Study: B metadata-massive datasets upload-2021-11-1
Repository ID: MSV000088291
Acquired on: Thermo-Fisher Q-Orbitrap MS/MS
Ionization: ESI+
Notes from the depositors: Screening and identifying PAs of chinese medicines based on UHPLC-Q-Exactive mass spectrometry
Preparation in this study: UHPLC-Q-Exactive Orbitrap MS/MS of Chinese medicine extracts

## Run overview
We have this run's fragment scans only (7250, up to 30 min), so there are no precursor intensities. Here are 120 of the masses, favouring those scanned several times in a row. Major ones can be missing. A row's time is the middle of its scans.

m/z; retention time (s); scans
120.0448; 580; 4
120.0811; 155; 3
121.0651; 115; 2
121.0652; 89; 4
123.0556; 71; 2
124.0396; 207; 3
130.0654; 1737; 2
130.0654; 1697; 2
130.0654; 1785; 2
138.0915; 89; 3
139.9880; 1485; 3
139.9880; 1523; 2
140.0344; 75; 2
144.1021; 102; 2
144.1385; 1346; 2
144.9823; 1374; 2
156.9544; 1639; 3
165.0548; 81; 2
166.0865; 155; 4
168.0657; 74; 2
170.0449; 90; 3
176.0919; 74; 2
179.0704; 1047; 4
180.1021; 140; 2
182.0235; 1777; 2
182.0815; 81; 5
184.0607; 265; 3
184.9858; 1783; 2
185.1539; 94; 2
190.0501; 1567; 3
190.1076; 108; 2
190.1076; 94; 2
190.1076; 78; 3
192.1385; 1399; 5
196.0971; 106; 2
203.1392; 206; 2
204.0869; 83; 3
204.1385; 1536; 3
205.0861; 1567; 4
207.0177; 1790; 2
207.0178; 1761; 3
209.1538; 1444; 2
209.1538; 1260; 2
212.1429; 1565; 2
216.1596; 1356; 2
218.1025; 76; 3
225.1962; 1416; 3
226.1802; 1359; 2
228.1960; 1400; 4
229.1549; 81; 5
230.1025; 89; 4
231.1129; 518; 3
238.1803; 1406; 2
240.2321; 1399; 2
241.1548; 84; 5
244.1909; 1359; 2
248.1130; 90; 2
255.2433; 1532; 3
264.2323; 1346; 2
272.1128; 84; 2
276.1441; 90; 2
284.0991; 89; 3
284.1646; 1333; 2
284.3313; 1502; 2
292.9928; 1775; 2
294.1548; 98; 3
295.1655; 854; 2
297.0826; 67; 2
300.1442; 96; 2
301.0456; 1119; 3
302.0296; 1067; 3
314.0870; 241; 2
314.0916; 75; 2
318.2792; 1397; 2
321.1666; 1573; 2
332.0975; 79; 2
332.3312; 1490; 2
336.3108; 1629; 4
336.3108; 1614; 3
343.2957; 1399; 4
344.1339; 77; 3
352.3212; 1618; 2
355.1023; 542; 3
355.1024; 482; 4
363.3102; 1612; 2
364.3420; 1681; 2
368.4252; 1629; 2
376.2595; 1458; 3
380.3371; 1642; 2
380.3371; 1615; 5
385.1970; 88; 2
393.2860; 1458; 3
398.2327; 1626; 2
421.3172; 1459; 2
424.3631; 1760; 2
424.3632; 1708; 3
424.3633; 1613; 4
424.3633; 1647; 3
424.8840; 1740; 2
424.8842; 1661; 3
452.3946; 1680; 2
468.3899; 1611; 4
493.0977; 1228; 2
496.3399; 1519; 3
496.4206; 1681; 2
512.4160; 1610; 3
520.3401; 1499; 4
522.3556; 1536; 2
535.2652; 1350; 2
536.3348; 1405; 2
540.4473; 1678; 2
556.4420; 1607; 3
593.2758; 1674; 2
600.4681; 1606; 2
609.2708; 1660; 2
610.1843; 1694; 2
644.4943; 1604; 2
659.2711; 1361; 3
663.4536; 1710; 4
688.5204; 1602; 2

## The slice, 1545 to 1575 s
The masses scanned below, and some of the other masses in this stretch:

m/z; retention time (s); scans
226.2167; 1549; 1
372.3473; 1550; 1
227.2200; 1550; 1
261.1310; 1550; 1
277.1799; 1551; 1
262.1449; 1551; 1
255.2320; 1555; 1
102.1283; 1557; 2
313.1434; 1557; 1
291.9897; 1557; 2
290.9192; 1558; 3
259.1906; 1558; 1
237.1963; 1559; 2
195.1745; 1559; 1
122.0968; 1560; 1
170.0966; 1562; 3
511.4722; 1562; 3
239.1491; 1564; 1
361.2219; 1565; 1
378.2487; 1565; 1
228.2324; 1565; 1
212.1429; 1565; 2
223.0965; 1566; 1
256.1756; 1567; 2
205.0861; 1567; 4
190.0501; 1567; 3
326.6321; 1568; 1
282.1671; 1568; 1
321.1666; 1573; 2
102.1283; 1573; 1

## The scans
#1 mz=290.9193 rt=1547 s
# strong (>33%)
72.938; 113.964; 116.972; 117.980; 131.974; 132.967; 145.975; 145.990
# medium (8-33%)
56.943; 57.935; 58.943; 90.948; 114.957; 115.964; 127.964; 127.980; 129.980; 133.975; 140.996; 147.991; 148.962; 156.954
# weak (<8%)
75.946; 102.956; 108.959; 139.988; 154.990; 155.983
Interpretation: Likely inorganic or metal-containing ion. (p = 0.80)

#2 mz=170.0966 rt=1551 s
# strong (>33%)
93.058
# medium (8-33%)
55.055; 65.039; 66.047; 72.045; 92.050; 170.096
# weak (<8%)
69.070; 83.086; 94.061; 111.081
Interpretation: Composition C12H12N+; not identified further. (p = 1.00). Likely class: Benzene and substituted derivatives.
Peaks:
m/z 55.055 C4H7+
m/z 65.039 C5H5+
m/z 92.050 C6H6N+ (loss of C6H6)
m/z 93.058 C6H7N+•
m/z 170.096 precursor

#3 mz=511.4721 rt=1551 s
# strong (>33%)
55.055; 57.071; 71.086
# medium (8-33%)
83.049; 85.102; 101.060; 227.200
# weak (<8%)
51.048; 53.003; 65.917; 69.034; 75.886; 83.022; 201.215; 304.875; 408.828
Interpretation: Best ion formula, uncertain: C32H63O4+. (p = 0.75). Likely class: Fatty Acyls.
Peaks:
m/z 53.003 C3HO+
m/z 55.055 C4H7+
m/z 57.071 C4H9+
m/z 69.034 C4H5O+
m/z 71.086 C5H11+
m/z 83.049 C5H7O+
m/z 85.102 C6H13+
m/z 101.060 C5H9O2+
m/z 227.200 C14H27O2+

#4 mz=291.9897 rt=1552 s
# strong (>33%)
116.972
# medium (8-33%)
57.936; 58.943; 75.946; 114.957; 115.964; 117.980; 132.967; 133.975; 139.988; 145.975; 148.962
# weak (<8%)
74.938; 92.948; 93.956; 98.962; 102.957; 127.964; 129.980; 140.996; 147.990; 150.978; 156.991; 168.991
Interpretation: Likely inorganic or metal-containing ion. (p = 0.80)

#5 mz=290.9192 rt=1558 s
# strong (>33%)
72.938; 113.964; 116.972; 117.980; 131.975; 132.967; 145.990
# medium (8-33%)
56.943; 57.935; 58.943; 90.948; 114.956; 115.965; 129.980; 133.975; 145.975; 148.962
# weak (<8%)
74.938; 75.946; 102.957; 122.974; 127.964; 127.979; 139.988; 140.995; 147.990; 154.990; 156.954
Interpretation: Likely inorganic or metal-containing ion. (p = 0.80)

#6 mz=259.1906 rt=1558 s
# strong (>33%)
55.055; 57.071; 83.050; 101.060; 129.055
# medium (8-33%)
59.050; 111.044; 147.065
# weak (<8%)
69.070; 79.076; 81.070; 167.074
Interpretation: C14H27O4+; most likely C14H26O4 as [M+H]+. No structure assigned. (p = 0.99). Likely class: Fatty Acyls.
Peaks:
m/z 55.055 C4H7+
m/z 57.071 C4H9+
m/z 59.050 C3H7O+
m/z 69.070 C5H9+
m/z 81.070 C6H9+
m/z 83.050 C5H7O+
m/z 101.060 C5H9O2+
m/z 111.044 C6H7O2+
m/z 129.055 C6H9O3+
m/z 147.065 C6H11O4+
Candidates for C14H26O4 [M+H]+, with the chance of each:
0.47 Diisobutyl adipate, CC(C)COC(=O)CCCCC(=O)OCC(C)C
0.10 dibutyladipate, CCCCOC(=O)CCCCC(=O)OCCCC
0.43 none of these

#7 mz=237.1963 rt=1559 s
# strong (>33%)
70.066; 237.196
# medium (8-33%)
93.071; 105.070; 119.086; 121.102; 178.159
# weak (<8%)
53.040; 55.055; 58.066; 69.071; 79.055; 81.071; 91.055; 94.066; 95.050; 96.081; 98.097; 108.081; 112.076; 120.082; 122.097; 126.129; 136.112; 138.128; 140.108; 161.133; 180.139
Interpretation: C14H25N2O+; most likely C14H24N2O as [M+H]+. No structure assigned. (p = 0.76).
Peaks:
m/z 70.066 C4H8N+
m/z 79.055 C6H7+
m/z 81.071 C6H9+
m/z 91.055 C7H7+
m/z 93.071 C7H9+
m/z 94.066 C6H8N+
m/z 98.097 C6H12N+
m/z 105.070 C8H9+
m/z 119.086 C9H11+
m/z 121.102 C9H13+
m/z 136.112 C9H14N+
m/z 138.128 C9H16N+ (loss of C5H9NO)
m/z 161.133 C12H17+ (loss of C2H8N2O)
m/z 178.159 C12H20N+ (loss of C2H5NO)
m/z 237.196 precursor

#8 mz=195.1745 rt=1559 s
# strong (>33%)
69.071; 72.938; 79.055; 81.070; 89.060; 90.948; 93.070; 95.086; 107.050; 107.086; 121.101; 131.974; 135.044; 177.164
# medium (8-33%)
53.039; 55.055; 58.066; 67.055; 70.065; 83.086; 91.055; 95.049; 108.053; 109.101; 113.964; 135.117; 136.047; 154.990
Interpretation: Neutral losses: H2O to 177.164. Fragments with one fitting formula: 135.117 C10H15+, 121.101 C9H13+, 109.101 C8H13+, 107.086 C8H11+, 95.086 C7H11+, 95.049 C6H7O+, 93.070 C7H9+, 83.086 C6H11+, 81.070 C6H9+, 67.055 C5H7+, 55.055 C4H7+.

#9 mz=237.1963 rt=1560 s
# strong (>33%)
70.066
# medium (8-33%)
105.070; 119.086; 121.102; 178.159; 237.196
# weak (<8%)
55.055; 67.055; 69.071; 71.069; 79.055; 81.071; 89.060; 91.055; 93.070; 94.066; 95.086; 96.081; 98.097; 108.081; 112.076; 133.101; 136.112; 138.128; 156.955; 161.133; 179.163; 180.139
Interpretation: C14H25N2O+; most likely C14H24N2O as [M+H]+. No structure assigned. (p = 0.76).
Peaks:
m/z 70.066 C4H8N+
m/z 79.055 C6H7+
m/z 81.071 C6H9+
m/z 91.055 C7H7+
m/z 93.070 C7H9+
m/z 105.070 C8H9+
m/z 119.086 C9H11+
m/z 121.102 C9H13+
m/z 138.128 C9H16N+ (loss of C5H9NO)
m/z 161.133 C12H17+ (loss of C2H8N2O)
m/z 178.159 C12H20N+ (loss of C2H5NO)
m/z 237.196 precursor

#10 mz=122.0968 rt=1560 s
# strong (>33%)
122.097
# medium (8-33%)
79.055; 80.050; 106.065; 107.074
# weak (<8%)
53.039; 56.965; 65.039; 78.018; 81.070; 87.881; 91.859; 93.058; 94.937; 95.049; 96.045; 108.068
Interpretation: Composition C8H12N+; not identified further. (p = 1.00). Likely class: Pyridines and derivatives.
Peaks:
m/z 53.039 C4H5+ (loss of C4H7N)
m/z 65.039 C5H5+ (loss of C3H7N)
m/z 79.055 C6H7+ (loss of C2H5N)
m/z 80.050 C5H6N+ (loss of C3H6)
m/z 81.070 C6H9+ (loss of C2H3N)
m/z 106.065 C7H8N+ (loss of CH4)
m/z 107.074 C7H9N+•
m/z 122.097 precursor

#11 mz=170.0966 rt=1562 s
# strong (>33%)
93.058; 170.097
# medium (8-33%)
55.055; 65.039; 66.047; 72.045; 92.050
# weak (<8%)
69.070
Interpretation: Diphenylamine, C12H11N, [M+H]+, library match (level 2). SMILES c1ccc(Nc2ccccc2)cc1. Compound class: Benzenoids > Benzene and substituted derivatives.
Peaks:
m/z 65.039 C5H5+
m/z 92.050 C6H6N+ (piece *Nc1ccccc1)
m/z 93.058 C6H7N+•
m/z 170.097 precursor

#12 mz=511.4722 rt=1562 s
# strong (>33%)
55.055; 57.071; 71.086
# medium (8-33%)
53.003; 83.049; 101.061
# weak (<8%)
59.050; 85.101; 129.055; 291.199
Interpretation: Best ion formula, uncertain: C32H63O4+. (p = 0.75). Likely class: Fatty Acyls.
Peaks:
m/z 53.003 C3HO+
m/z 55.055 C4H7+
m/z 57.071 C4H9+
m/z 59.050 C3H7O+
m/z 71.086 C5H11+
m/z 83.049 C5H7O+
m/z 85.101 C6H13+
m/z 101.061 C5H9O2+
m/z 129.055 C6H9O3+

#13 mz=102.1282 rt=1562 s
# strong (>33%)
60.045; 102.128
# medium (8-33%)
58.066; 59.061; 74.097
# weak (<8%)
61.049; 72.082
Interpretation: Composition C6H16N+; not identified further. Much of the strong signal is not assigned to this ion.

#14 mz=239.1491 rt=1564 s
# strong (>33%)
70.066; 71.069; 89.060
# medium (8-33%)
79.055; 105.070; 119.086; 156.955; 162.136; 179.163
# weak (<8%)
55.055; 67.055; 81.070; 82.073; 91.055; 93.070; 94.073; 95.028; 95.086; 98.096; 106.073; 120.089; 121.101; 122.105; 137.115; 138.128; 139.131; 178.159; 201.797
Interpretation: Fragments with one fitting formula: 89.060 C4H9O2+.

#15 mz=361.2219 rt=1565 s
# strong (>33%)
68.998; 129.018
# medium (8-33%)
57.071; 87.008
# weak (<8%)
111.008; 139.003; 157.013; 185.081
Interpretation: Tributyl citrate, C18H32O7, [M+H]+, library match (level 2). SMILES CCCCOC(=O)CC(O)(CC(=O)OCCCC)C(=O)OCCCC. Class: Carboxylic acids and derivatives.
Peaks:
m/z 57.071 C4H9+ (piece *CCCC)
m/z 68.998 C3HO2+
m/z 87.008 C3H3O3+
m/z 111.008 C5H3O3+
m/z 129.018 C5H5O4+
m/z 157.013 C6H5O5+
m/z 185.081 C9H13O4+

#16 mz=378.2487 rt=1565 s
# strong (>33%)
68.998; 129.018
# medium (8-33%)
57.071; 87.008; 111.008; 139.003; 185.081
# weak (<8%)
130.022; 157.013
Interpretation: Comes out with scan 15, and the two masses fit one molecule, C18H32O7, as [M+H]+ there and [M+NH4]+ here. Neutral formula C18H32O7 ([M+NH4]+); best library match Tributyl citrate, SMILES CCCCOC(=O)CC(O)(CC(=O)OCCCC)C(=O)OCCCC. Compound class: Organic acids and derivatives > Carboxylic acids and derivatives.
Peaks:
m/z 57.071 C4H9+ (piece *CCCC)
m/z 68.998 C3HO2+
m/z 87.008 C3H3O3+
m/z 111.008 C5H3O3+
m/z 129.018 C5H5O4+
m/z 157.013 C6H5O5+
m/z 185.081 C9H13O4+

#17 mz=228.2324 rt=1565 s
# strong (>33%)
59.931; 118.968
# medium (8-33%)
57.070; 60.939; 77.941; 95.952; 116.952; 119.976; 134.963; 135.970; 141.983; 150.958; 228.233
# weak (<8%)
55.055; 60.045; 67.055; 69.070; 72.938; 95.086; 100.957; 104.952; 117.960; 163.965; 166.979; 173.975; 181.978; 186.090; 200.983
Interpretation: Likely inorganic or metal-containing ion. (p = 0.80)

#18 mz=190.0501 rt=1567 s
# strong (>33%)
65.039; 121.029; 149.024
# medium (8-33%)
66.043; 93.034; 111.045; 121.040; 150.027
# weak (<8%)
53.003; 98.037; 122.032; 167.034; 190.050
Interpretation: Composition C10H8NO3+; not identified further. (p = 0.99).
Peaks:
m/z 65.039 C5H5+
m/z 93.034 C6H5O+ (loss of C4H3NO2)
m/z 121.029 C7H5O2+ (loss of C3H3NO)
m/z 149.024 C8H5O3+ (loss of C2H3N)
m/z 190.050 precursor

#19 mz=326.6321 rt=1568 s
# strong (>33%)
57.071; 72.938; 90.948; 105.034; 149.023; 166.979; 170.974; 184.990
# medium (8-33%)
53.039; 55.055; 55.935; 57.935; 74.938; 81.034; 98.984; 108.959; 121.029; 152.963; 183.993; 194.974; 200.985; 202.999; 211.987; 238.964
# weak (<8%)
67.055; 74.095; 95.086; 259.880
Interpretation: Fragments with one fitting formula: 95.086 C7H11+, 81.034 C5H5O+, 67.055 C5H7+.

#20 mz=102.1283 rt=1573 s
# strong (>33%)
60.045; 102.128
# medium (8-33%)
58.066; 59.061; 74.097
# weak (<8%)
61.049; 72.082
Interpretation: Composition C6H16N+; not identified further. Much of the strong signal is not assigned to this ion.

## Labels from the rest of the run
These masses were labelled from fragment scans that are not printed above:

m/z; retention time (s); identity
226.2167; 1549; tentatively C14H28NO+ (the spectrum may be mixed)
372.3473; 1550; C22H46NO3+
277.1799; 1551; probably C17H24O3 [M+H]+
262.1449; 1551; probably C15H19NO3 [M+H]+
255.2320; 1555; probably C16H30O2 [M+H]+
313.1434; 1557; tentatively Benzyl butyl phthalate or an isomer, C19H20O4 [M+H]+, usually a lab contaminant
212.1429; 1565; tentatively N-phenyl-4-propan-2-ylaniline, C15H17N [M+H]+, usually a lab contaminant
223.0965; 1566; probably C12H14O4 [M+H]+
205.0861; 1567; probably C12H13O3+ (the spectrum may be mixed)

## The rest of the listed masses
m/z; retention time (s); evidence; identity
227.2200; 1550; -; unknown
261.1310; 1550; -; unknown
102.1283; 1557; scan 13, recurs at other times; probably C6H16N+ (the spectrum may be mixed) (perhaps background, or a peak's tail)
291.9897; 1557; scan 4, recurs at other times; probably an inorganic or metal-containing ion (perhaps background, or a peak's tail)
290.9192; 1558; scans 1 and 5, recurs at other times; probably an inorganic or metal-containing ion (perhaps background, or a peak's tail)
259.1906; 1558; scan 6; probably C14H26O4 [M+H]+
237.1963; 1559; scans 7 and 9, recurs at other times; probably C14H24N2O [M+H]+ (perhaps background, or a peak's tail)
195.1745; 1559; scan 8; unknown
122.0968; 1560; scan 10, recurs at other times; C8H12N+ (perhaps background, or a peak's tail)
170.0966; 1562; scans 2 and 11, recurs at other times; putatively Diphenylamine, C12H11N [M+H]+ (perhaps background, or a peak's tail)
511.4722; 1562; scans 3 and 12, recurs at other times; tentatively C32H63O4+ (perhaps background, or a peak's tail)
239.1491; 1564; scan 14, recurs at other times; unknown (perhaps background, or a peak's tail)
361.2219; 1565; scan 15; putatively Tributyl citrate, C18H32O7 [M+H]+, usually a lab contaminant
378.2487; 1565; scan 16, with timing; probably [M+NH4]+ of the molecule that gives 361.2219 (putatively Tributyl citrate), usually a lab contaminant
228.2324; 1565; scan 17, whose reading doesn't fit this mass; unknown
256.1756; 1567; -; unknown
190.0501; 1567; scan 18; C10H8NO3+
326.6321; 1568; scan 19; unknown
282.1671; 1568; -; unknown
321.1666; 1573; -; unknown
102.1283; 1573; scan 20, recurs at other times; probably C6H16N+ (the spectrum may be mixed) (perhaps background, or a peak's tail)

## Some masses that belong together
- At 1565 s, 2 masses probably come from one molecule, putatively Tributyl citrate (C18H32O7), usually a lab contaminant: 361.2219 [M+H]+ and 378.2487 [M+NH4]+.